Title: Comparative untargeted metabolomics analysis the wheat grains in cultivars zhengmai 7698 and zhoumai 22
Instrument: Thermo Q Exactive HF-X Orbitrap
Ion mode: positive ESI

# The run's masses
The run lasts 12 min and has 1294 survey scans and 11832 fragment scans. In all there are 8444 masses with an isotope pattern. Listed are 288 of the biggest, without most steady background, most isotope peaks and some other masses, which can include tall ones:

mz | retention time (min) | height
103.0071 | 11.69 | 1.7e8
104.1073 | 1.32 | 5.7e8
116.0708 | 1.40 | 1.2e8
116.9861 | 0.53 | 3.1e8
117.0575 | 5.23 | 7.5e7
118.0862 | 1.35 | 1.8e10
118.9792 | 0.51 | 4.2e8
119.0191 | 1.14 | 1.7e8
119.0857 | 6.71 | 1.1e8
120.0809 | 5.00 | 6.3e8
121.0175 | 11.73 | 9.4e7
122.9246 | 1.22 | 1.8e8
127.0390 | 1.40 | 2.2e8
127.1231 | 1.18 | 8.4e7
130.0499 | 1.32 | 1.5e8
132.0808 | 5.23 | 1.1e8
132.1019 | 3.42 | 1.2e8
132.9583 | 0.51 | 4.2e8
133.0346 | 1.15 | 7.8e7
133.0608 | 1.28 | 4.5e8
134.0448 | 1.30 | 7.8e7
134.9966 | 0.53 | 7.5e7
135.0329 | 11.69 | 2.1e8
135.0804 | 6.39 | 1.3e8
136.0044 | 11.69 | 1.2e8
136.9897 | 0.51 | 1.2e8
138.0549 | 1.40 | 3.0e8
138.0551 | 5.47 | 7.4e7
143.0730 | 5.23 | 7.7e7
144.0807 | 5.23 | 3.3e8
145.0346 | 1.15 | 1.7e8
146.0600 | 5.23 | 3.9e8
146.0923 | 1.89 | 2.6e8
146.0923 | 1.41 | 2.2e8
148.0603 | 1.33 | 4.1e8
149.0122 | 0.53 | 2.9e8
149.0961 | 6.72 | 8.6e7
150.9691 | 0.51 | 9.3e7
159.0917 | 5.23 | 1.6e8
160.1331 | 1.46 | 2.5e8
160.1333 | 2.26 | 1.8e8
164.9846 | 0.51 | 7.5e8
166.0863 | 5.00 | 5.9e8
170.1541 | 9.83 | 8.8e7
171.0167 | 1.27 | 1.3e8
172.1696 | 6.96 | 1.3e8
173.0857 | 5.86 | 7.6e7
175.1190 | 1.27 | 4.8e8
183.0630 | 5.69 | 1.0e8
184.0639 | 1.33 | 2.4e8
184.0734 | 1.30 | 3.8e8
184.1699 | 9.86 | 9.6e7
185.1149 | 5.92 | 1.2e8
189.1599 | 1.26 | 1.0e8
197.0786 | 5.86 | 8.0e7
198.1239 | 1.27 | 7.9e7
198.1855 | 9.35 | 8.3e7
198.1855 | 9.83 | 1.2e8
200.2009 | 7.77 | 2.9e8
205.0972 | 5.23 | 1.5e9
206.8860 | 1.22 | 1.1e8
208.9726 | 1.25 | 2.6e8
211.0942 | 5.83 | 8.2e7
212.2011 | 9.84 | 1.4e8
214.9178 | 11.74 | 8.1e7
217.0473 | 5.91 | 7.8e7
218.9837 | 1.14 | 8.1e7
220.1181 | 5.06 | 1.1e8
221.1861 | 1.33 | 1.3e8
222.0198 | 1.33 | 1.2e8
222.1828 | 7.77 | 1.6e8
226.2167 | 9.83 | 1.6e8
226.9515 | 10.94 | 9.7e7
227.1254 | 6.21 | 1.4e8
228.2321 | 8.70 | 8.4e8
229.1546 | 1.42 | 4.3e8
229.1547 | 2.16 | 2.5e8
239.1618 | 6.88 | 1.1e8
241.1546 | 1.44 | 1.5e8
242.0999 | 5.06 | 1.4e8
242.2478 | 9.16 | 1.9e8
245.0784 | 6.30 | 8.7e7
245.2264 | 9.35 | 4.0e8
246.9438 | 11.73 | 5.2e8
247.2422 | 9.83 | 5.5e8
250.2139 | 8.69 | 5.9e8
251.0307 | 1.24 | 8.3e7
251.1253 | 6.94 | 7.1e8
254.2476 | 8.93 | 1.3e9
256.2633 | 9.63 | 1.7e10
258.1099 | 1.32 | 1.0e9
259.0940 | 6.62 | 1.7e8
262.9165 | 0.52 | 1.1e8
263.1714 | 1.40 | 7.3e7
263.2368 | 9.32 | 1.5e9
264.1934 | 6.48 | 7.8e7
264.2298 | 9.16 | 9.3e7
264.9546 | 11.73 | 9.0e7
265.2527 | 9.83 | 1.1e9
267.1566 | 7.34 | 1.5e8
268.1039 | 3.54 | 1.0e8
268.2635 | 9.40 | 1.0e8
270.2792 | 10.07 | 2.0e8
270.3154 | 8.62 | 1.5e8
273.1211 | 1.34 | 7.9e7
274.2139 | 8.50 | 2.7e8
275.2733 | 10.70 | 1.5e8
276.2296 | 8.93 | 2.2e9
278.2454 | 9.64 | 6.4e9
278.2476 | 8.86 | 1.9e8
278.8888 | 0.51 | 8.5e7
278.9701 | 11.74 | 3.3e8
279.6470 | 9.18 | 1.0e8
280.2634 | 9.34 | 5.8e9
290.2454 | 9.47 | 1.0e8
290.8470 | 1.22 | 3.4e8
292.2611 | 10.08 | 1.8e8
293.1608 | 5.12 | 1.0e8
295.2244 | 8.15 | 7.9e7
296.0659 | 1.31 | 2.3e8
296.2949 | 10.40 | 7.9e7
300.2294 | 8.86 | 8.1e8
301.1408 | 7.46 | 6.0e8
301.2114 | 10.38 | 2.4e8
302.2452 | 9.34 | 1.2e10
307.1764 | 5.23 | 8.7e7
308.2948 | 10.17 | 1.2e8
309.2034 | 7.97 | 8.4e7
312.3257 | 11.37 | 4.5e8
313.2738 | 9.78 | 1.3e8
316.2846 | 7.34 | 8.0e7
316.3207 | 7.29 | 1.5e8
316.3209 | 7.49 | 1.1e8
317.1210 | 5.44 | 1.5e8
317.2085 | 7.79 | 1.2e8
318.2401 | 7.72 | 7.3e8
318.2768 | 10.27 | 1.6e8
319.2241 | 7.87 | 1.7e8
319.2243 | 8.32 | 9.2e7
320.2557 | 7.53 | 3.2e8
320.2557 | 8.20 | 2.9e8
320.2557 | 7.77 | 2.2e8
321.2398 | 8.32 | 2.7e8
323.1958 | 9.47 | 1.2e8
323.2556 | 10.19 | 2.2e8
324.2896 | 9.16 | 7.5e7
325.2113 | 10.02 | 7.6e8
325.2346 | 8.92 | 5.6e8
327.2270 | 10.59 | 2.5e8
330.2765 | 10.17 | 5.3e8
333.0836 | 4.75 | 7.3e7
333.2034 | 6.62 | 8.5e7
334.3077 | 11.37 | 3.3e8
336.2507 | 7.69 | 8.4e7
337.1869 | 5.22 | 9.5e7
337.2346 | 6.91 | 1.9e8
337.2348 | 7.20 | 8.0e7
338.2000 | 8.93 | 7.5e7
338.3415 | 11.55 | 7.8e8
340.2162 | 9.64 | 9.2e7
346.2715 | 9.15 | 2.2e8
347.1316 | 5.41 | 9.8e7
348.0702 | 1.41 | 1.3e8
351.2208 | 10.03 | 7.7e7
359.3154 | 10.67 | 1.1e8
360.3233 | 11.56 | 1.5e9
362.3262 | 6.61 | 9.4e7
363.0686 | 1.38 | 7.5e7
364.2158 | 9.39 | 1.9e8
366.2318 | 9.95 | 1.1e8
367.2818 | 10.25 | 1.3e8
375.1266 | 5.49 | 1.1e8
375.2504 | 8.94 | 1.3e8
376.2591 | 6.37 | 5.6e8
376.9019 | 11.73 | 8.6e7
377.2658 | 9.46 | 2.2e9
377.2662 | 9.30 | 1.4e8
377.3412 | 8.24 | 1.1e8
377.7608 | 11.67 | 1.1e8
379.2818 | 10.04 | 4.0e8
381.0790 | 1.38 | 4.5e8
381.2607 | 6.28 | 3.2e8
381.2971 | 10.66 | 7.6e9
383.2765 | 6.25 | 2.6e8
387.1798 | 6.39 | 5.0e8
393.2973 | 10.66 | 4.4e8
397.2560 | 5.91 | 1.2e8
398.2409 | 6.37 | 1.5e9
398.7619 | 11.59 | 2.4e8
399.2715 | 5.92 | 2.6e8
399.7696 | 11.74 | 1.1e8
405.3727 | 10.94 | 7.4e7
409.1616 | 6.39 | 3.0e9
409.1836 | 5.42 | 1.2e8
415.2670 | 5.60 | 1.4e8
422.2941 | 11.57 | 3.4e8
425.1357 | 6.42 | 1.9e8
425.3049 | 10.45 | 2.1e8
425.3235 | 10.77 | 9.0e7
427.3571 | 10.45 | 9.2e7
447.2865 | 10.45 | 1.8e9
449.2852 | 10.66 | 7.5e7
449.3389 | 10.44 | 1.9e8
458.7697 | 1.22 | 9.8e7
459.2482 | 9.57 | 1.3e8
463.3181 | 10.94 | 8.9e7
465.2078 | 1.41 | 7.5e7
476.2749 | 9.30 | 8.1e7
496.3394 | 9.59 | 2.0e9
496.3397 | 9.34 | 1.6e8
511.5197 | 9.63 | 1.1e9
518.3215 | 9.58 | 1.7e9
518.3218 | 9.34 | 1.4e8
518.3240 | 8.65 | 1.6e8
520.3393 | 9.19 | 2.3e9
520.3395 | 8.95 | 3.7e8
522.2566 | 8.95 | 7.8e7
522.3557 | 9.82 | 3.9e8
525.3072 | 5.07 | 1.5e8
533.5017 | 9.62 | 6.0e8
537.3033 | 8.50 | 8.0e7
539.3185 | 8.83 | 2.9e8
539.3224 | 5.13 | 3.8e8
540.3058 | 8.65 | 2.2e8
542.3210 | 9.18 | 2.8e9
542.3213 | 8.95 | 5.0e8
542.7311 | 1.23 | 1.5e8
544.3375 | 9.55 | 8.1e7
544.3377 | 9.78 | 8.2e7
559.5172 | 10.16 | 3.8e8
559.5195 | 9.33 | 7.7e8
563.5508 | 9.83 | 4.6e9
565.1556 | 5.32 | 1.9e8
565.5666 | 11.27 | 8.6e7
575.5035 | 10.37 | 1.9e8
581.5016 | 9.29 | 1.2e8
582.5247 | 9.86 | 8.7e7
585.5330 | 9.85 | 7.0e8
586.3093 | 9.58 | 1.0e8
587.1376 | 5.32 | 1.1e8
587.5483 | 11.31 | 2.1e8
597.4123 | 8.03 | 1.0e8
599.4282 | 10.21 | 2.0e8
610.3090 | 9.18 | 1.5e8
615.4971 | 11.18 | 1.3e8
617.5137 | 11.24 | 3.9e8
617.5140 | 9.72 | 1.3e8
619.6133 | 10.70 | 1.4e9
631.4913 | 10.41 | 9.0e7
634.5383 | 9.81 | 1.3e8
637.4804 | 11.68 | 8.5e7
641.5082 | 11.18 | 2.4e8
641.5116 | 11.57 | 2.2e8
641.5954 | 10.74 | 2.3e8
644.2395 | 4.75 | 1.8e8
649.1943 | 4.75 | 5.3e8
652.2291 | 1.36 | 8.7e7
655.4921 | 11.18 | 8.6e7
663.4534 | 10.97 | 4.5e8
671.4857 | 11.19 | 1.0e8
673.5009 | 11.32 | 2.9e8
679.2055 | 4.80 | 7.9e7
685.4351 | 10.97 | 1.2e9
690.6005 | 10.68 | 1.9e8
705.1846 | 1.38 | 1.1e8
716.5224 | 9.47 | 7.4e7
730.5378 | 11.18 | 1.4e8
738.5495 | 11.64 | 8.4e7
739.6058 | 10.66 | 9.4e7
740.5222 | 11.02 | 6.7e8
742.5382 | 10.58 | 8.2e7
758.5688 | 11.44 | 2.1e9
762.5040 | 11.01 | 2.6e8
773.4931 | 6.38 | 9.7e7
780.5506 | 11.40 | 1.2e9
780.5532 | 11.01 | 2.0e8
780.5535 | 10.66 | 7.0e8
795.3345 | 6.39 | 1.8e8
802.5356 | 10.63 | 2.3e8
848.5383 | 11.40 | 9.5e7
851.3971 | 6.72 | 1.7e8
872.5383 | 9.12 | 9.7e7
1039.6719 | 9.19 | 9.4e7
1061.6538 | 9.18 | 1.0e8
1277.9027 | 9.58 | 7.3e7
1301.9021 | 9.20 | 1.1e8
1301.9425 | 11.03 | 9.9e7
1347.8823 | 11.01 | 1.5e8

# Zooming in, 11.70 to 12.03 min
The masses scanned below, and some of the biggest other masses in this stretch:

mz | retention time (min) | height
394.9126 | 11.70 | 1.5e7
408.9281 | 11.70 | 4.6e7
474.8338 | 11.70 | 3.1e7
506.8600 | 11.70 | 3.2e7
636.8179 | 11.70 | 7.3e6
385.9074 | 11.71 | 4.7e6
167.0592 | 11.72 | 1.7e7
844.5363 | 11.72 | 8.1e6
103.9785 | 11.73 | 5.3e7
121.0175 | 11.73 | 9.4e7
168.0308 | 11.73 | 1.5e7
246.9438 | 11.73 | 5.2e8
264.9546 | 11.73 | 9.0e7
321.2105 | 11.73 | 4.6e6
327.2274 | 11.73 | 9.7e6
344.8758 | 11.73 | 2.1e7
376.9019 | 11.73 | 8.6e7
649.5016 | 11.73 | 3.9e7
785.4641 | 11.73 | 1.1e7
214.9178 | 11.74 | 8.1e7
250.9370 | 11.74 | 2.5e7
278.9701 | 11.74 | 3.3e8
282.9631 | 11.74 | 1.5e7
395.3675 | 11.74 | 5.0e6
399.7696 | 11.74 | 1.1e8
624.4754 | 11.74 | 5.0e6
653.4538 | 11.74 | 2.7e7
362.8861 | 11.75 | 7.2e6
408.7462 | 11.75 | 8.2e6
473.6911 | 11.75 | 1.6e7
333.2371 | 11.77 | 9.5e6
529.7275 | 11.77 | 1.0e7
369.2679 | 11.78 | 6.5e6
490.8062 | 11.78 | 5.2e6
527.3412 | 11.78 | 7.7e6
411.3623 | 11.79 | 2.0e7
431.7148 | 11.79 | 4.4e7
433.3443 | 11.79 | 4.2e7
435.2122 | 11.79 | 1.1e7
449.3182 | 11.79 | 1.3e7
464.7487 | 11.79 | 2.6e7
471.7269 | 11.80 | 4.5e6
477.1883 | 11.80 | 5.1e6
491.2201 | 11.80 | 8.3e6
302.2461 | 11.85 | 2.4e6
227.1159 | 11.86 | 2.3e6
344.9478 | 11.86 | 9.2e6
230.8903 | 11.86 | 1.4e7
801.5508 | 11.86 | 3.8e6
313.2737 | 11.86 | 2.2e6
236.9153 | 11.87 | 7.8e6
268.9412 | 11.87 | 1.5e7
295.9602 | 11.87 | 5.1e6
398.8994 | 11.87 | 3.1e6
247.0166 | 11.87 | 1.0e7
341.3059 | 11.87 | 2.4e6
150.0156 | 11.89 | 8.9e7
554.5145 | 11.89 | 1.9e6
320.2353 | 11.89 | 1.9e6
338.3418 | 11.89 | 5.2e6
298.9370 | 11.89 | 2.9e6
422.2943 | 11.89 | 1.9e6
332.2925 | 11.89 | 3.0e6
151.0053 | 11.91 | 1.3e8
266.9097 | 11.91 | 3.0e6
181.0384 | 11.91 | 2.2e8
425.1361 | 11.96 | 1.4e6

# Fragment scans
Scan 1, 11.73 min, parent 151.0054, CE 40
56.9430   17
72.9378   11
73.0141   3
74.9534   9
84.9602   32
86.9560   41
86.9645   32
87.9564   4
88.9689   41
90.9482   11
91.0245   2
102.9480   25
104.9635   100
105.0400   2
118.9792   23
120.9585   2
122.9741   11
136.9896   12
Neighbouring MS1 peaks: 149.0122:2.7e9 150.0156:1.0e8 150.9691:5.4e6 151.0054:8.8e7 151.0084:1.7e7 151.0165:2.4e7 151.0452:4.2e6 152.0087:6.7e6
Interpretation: Reads as inorganic or metal-containing ion. Confidence 0.80.

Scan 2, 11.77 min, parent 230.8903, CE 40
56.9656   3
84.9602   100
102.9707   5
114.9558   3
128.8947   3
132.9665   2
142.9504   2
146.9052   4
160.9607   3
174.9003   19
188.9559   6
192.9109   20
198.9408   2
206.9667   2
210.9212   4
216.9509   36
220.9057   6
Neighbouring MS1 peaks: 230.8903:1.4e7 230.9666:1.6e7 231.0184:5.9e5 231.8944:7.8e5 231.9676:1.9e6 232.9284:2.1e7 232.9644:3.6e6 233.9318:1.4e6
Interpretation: Reads as inorganic or metal-containing ion. Confidence 0.80. The spectrum may be mixed.

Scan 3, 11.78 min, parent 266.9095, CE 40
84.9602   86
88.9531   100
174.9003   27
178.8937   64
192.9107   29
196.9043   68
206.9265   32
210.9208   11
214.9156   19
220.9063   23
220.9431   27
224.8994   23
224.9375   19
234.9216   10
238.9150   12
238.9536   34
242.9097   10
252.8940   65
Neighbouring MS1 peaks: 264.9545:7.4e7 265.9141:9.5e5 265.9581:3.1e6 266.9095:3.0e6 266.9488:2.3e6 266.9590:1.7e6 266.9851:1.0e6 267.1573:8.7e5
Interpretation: Reads as inorganic or metal-containing ion. Confidence 0.80. The spectrum may be mixed.

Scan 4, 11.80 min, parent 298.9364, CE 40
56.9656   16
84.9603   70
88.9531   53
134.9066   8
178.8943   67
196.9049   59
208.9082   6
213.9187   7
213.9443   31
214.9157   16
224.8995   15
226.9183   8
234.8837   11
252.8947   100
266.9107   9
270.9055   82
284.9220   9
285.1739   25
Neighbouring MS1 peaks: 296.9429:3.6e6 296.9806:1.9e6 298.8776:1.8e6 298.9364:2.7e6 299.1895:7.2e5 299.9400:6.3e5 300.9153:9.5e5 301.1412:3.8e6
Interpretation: Reads as inorganic or metal-containing ion. Confidence 0.80.

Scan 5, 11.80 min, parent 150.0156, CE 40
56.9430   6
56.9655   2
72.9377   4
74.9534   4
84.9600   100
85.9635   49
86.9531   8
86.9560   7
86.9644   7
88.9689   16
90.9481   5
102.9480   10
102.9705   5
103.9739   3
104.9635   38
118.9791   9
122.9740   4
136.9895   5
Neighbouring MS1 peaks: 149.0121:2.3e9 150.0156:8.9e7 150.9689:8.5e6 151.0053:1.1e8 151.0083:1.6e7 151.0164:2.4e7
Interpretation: Reads as inorganic or metal-containing ion. Confidence 0.80.

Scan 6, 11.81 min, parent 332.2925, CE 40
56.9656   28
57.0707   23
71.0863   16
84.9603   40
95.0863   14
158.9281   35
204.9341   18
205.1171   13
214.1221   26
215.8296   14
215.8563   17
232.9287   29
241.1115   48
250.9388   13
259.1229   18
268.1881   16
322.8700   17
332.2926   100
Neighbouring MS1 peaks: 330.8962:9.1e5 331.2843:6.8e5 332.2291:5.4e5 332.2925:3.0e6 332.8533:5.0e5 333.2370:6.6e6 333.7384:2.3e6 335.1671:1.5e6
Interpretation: Tentative composition C20H39NNaO+. This ion alone may not settle the call. Some main peaks are unassigned, so the spectrum may be mixed.

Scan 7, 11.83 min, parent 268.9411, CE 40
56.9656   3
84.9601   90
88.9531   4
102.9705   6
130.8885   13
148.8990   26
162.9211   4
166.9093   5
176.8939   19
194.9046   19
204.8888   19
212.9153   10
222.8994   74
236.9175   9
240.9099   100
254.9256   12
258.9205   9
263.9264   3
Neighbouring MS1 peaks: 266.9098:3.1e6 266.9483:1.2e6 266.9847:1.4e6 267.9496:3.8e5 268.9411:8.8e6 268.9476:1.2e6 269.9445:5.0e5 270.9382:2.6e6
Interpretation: Reads as inorganic or metal-containing ion. Confidence 0.80.

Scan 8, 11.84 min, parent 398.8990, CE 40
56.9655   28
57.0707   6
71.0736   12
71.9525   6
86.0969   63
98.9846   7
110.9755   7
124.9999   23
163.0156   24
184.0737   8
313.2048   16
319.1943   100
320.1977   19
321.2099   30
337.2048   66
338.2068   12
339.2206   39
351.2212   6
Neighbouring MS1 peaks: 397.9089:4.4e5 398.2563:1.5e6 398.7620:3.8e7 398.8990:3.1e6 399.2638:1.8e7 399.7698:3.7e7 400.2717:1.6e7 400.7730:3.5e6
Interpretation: Low-mass fragments fit 86.0969 C5H12N+, 57.0707 C4H9+. No confident formula. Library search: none. The spectrum may be mixed.

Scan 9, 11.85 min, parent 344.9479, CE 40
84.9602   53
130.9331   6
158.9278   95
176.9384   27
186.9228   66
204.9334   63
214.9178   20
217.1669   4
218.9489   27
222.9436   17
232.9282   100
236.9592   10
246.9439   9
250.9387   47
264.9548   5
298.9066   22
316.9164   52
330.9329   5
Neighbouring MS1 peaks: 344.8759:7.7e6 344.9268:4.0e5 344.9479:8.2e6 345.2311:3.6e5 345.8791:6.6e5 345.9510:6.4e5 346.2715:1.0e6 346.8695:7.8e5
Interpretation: Reads as inorganic or metal-containing ion. Confidence 0.80. The spectrum may be mixed.

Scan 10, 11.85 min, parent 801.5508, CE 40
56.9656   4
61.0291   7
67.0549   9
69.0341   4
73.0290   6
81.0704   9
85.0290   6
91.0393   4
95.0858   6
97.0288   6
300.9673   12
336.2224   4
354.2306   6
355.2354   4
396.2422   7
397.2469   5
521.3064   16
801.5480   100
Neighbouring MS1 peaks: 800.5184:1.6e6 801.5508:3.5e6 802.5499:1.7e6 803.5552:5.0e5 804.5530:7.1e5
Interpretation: Low-mass fragments fit 97.0288 C5H5O2+, 95.0858 C7H11+, 91.0393 C3H7O3+, 85.0290 C4H5O2+, 81.0704 C6H9+, 73.0290 C3H5O2+, 69.0341 C4H5O+, 67.0549 C5H7+, 61.0291 C2H5O2+. No confident formula. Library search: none.

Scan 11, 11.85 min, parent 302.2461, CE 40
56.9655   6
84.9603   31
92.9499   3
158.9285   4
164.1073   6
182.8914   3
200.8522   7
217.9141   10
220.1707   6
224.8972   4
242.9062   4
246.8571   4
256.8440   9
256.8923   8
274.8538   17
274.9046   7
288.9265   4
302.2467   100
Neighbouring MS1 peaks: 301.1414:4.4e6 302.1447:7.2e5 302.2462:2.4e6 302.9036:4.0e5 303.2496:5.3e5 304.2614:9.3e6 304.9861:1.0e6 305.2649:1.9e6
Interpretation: No confident formula. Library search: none.

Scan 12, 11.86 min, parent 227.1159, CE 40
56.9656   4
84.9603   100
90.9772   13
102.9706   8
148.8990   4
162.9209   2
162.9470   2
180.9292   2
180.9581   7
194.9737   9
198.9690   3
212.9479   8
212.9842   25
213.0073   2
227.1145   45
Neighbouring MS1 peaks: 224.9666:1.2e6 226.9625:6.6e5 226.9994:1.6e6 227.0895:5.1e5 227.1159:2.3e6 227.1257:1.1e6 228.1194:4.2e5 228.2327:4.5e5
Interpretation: Reads as inorganic or metal-containing ion. Confidence 0.80. The spectrum may be mixed.

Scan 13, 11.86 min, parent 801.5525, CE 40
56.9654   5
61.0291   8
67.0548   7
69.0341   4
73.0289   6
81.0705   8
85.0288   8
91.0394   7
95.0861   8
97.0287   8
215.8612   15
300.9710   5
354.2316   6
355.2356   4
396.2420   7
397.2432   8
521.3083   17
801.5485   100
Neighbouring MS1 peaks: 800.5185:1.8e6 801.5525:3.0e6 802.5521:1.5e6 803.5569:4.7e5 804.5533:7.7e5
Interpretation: Low-mass fragments fit 97.0287 C5H5O2+, 95.0861 C7H11+, 91.0394 C3H7O3+, 85.0288 C4H5O2+, 81.0705 C6H9+, 73.0289 C3H5O2+, 69.0341 C4H5O+, 67.0548 C5H7+, 61.0291 C2H5O2+. No confident formula. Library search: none.

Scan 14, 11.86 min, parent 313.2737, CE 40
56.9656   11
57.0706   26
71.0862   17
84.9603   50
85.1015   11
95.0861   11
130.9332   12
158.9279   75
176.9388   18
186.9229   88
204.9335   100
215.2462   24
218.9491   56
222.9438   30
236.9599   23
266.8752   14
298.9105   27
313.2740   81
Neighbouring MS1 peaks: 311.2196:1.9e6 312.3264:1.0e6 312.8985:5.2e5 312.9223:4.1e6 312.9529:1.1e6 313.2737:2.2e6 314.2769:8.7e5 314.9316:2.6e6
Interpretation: Ion formula C19H37O3+; adduct and structure open. A better scan would help confirm this. Some main peaks are unassigned, so the spectrum may be mixed. The spectrum may be mixed.

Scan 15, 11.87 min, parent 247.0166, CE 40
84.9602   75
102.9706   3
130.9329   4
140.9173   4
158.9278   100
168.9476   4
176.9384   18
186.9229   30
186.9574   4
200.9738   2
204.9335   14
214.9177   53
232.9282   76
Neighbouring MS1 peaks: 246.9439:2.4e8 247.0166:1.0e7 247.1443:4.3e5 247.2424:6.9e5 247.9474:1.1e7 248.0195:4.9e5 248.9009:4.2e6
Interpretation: Reads as inorganic or metal-containing ion. Confidence 0.80. The spectrum may be mixed.

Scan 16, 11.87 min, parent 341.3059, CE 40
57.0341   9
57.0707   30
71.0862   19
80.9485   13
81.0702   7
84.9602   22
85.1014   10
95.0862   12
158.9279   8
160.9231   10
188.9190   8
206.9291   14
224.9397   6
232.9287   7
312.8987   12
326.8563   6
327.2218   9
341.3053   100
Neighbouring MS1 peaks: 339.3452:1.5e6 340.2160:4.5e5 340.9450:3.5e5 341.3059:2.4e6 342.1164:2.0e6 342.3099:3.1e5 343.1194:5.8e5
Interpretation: A weak lead: MG 18:0, C21H42O4, [M+H-H2O]+.

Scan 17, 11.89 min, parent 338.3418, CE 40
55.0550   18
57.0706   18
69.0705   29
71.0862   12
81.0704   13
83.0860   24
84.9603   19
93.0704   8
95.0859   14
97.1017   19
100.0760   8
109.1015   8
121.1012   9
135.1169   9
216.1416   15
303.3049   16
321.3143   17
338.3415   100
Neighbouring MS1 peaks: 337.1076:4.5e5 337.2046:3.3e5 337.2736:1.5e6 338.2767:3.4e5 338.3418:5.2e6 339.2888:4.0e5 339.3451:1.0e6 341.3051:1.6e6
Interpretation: A weak lead: FA 22:1 amide, C22H43NO, [M+H]+. Confidence 0.56.
Peaks: m/z 55.0550 C4H7+ | m/z 57.0706 C4H9+ | m/z 69.0705 C5H9+ | m/z 71.0862 C5H11+ | m/z 81.0704 C6H9+ | m/z 83.0860 C6H11+ | m/z 93.0704 C7H9+ | m/z 95.0859 C7H11+ | m/z 97.1017 C7H13+ | m/z 100.0760 C5H10NO+ | m/z 109.1015 C8H13+ | m/z 121.1012 C9H13+ | m/z 135.1169 C10H15+ | m/z 303.3049 C22H39+ (loss of H2O + NH3) | m/z 338.3415 C22H44NO+ precursor

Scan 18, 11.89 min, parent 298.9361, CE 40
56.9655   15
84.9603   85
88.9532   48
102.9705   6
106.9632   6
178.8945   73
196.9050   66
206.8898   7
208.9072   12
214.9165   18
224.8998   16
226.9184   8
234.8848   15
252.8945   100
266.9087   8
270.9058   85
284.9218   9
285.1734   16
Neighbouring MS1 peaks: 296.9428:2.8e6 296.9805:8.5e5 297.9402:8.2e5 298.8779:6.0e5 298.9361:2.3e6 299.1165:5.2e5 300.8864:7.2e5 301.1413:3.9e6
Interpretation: Reads as inorganic or metal-containing ion. Confidence 0.80.

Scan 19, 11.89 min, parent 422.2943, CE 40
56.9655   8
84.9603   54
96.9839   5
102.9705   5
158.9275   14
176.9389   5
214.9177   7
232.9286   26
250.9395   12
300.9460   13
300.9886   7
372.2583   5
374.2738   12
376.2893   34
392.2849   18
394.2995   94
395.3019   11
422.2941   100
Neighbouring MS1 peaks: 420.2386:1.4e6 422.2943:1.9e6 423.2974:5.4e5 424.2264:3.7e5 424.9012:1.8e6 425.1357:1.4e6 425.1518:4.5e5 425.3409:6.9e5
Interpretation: Neutral losses: CO to 394.2995, CH2O to 392.2849, CH2O2 to 376.2893. No confident formula. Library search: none.

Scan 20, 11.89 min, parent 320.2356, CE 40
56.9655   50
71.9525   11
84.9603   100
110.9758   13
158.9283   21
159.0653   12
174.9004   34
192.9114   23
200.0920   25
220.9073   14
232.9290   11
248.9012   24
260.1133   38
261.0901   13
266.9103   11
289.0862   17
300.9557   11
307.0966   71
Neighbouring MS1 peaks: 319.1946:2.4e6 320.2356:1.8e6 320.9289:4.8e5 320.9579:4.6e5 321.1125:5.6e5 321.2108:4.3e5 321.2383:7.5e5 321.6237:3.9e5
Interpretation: Tentative composition C18H35KNO+. This ion alone may not settle the call. Some main peaks are unassigned, so the spectrum may be mixed.

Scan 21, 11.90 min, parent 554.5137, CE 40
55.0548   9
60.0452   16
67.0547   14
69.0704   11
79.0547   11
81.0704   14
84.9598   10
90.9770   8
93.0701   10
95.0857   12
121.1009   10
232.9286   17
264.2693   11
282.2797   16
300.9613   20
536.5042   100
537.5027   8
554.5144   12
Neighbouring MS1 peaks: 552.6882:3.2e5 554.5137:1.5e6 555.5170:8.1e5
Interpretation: A weak lead: Cer 34:1;O3, C34H67NO4, [M+H]+. Confidence 0.58.
Peaks: m/z 55.0548 C4H7+ | m/z 60.0452 C2H6NO+ | m/z 67.0547 C5H7+ | m/z 69.0704 C5H9+ | m/z 79.0547 C6H7+ | m/z 81.0704 C6H9+ | m/z 93.0701 C7H9+ | m/z 95.0857 C7H11+ | m/z 121.1009 C9H13+ | m/z 264.2693 C18H34N+ | m/z 282.2797 C18H36NO+ | m/z 536.5042 C34H66NO3+ (loss of H2O) | m/z 554.5144 C34H68NO4+ precursor

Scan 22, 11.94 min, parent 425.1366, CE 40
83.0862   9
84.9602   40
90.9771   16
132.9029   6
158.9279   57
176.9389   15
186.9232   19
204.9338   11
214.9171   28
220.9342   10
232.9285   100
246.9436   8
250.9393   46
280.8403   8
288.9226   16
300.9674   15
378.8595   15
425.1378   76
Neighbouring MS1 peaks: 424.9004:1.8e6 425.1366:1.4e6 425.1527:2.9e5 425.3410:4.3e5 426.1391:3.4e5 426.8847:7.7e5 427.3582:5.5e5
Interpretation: Low-mass fragments fit 83.0862 C6H11+. No confident formula. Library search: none. The spectrum may be mixed.

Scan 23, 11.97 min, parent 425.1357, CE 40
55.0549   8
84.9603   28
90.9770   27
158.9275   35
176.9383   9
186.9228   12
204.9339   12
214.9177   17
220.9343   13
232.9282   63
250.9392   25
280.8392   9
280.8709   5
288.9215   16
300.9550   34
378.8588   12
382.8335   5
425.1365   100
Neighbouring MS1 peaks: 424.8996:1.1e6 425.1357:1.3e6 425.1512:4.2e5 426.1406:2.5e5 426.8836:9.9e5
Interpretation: Low-mass fragments fit 55.0549 C4H7+. No confident formula. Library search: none. The spectrum may be mixed.

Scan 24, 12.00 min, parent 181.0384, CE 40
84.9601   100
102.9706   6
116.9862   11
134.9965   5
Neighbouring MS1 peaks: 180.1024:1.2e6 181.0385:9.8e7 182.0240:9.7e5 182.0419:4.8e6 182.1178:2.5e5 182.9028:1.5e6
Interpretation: Reads as inorganic or metal-containing ion. Confidence 0.80.

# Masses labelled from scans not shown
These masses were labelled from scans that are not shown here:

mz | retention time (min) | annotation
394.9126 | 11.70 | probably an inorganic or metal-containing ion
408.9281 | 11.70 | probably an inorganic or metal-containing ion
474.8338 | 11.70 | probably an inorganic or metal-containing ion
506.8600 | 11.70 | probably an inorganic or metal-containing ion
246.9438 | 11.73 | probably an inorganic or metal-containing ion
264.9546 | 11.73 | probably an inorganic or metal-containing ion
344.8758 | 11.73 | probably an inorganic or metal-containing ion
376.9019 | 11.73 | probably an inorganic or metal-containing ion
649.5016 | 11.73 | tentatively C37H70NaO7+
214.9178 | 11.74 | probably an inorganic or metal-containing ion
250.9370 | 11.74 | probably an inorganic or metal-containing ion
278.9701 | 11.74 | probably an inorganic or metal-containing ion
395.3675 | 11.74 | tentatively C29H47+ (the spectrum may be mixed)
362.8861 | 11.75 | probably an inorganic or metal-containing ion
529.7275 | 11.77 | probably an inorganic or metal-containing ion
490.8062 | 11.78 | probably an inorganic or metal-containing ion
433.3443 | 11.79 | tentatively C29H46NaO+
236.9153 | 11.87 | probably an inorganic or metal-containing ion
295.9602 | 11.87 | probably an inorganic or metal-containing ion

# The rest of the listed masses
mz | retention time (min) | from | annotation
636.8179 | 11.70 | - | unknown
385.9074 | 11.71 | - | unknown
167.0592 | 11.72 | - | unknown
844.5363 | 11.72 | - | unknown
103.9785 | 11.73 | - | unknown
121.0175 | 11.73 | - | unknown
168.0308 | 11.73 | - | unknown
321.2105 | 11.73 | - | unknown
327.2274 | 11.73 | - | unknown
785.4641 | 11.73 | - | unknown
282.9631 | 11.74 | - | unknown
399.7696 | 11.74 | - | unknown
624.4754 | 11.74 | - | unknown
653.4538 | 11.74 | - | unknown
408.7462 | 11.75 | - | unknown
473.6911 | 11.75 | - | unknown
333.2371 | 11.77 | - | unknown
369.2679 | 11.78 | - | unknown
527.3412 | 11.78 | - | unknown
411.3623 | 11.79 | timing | probably [M+H]+ of the molecule that gives 433.3443 (tentatively C29H46O)
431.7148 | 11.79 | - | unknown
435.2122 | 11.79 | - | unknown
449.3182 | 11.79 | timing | probably [M+K]+ of the molecule that gives 433.3443 (tentatively C29H46O)
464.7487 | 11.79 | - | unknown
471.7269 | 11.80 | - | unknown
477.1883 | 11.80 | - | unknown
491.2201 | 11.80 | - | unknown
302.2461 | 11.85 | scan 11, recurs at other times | unknown (perhaps background, or a peak's tail)
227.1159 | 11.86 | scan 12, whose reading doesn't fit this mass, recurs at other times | unknown (perhaps background, or a peak's tail)
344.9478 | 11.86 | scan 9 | probably an inorganic or metal-containing ion
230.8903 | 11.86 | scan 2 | probably an inorganic or metal-containing ion
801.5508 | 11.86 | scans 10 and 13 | unknown
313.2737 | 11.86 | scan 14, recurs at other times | probably C19H37O3+ (the spectrum may be mixed) (perhaps background, or a peak's tail)
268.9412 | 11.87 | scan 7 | probably an inorganic or metal-containing ion
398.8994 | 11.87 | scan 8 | unknown
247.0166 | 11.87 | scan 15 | probably an inorganic or metal-containing ion
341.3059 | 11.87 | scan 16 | tentatively MG 18:0, C21H42O4 [M+H-H2O]+
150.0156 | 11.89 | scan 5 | probably an inorganic or metal-containing ion
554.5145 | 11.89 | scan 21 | tentatively Cer 34:1;O3, C34H67NO4 [M+H]+
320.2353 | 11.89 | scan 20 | tentatively C18H35KNO+ (the spectrum may be mixed)
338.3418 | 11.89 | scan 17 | tentatively FA 22:1 amide, C22H43NO [M+H]+, usually a lab contaminant
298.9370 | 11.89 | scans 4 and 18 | probably an inorganic or metal-containing ion
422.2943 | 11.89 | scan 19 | unknown
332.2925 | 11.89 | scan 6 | tentatively C20H39NNaO+ (the spectrum may be mixed)
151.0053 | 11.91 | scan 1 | probably an inorganic or metal-containing ion
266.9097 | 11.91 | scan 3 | probably an inorganic or metal-containing ion
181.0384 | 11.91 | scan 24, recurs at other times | probably an inorganic or metal-containing ion (perhaps background, or a peak's tail)
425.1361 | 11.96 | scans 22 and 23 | unknown

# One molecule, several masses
- At 11.79 min, 3 masses probably come from one molecule, C29H46O: 433.3443 [M+Na]+, 411.3623 [M+H]+ and 449.3182 [M+K]+.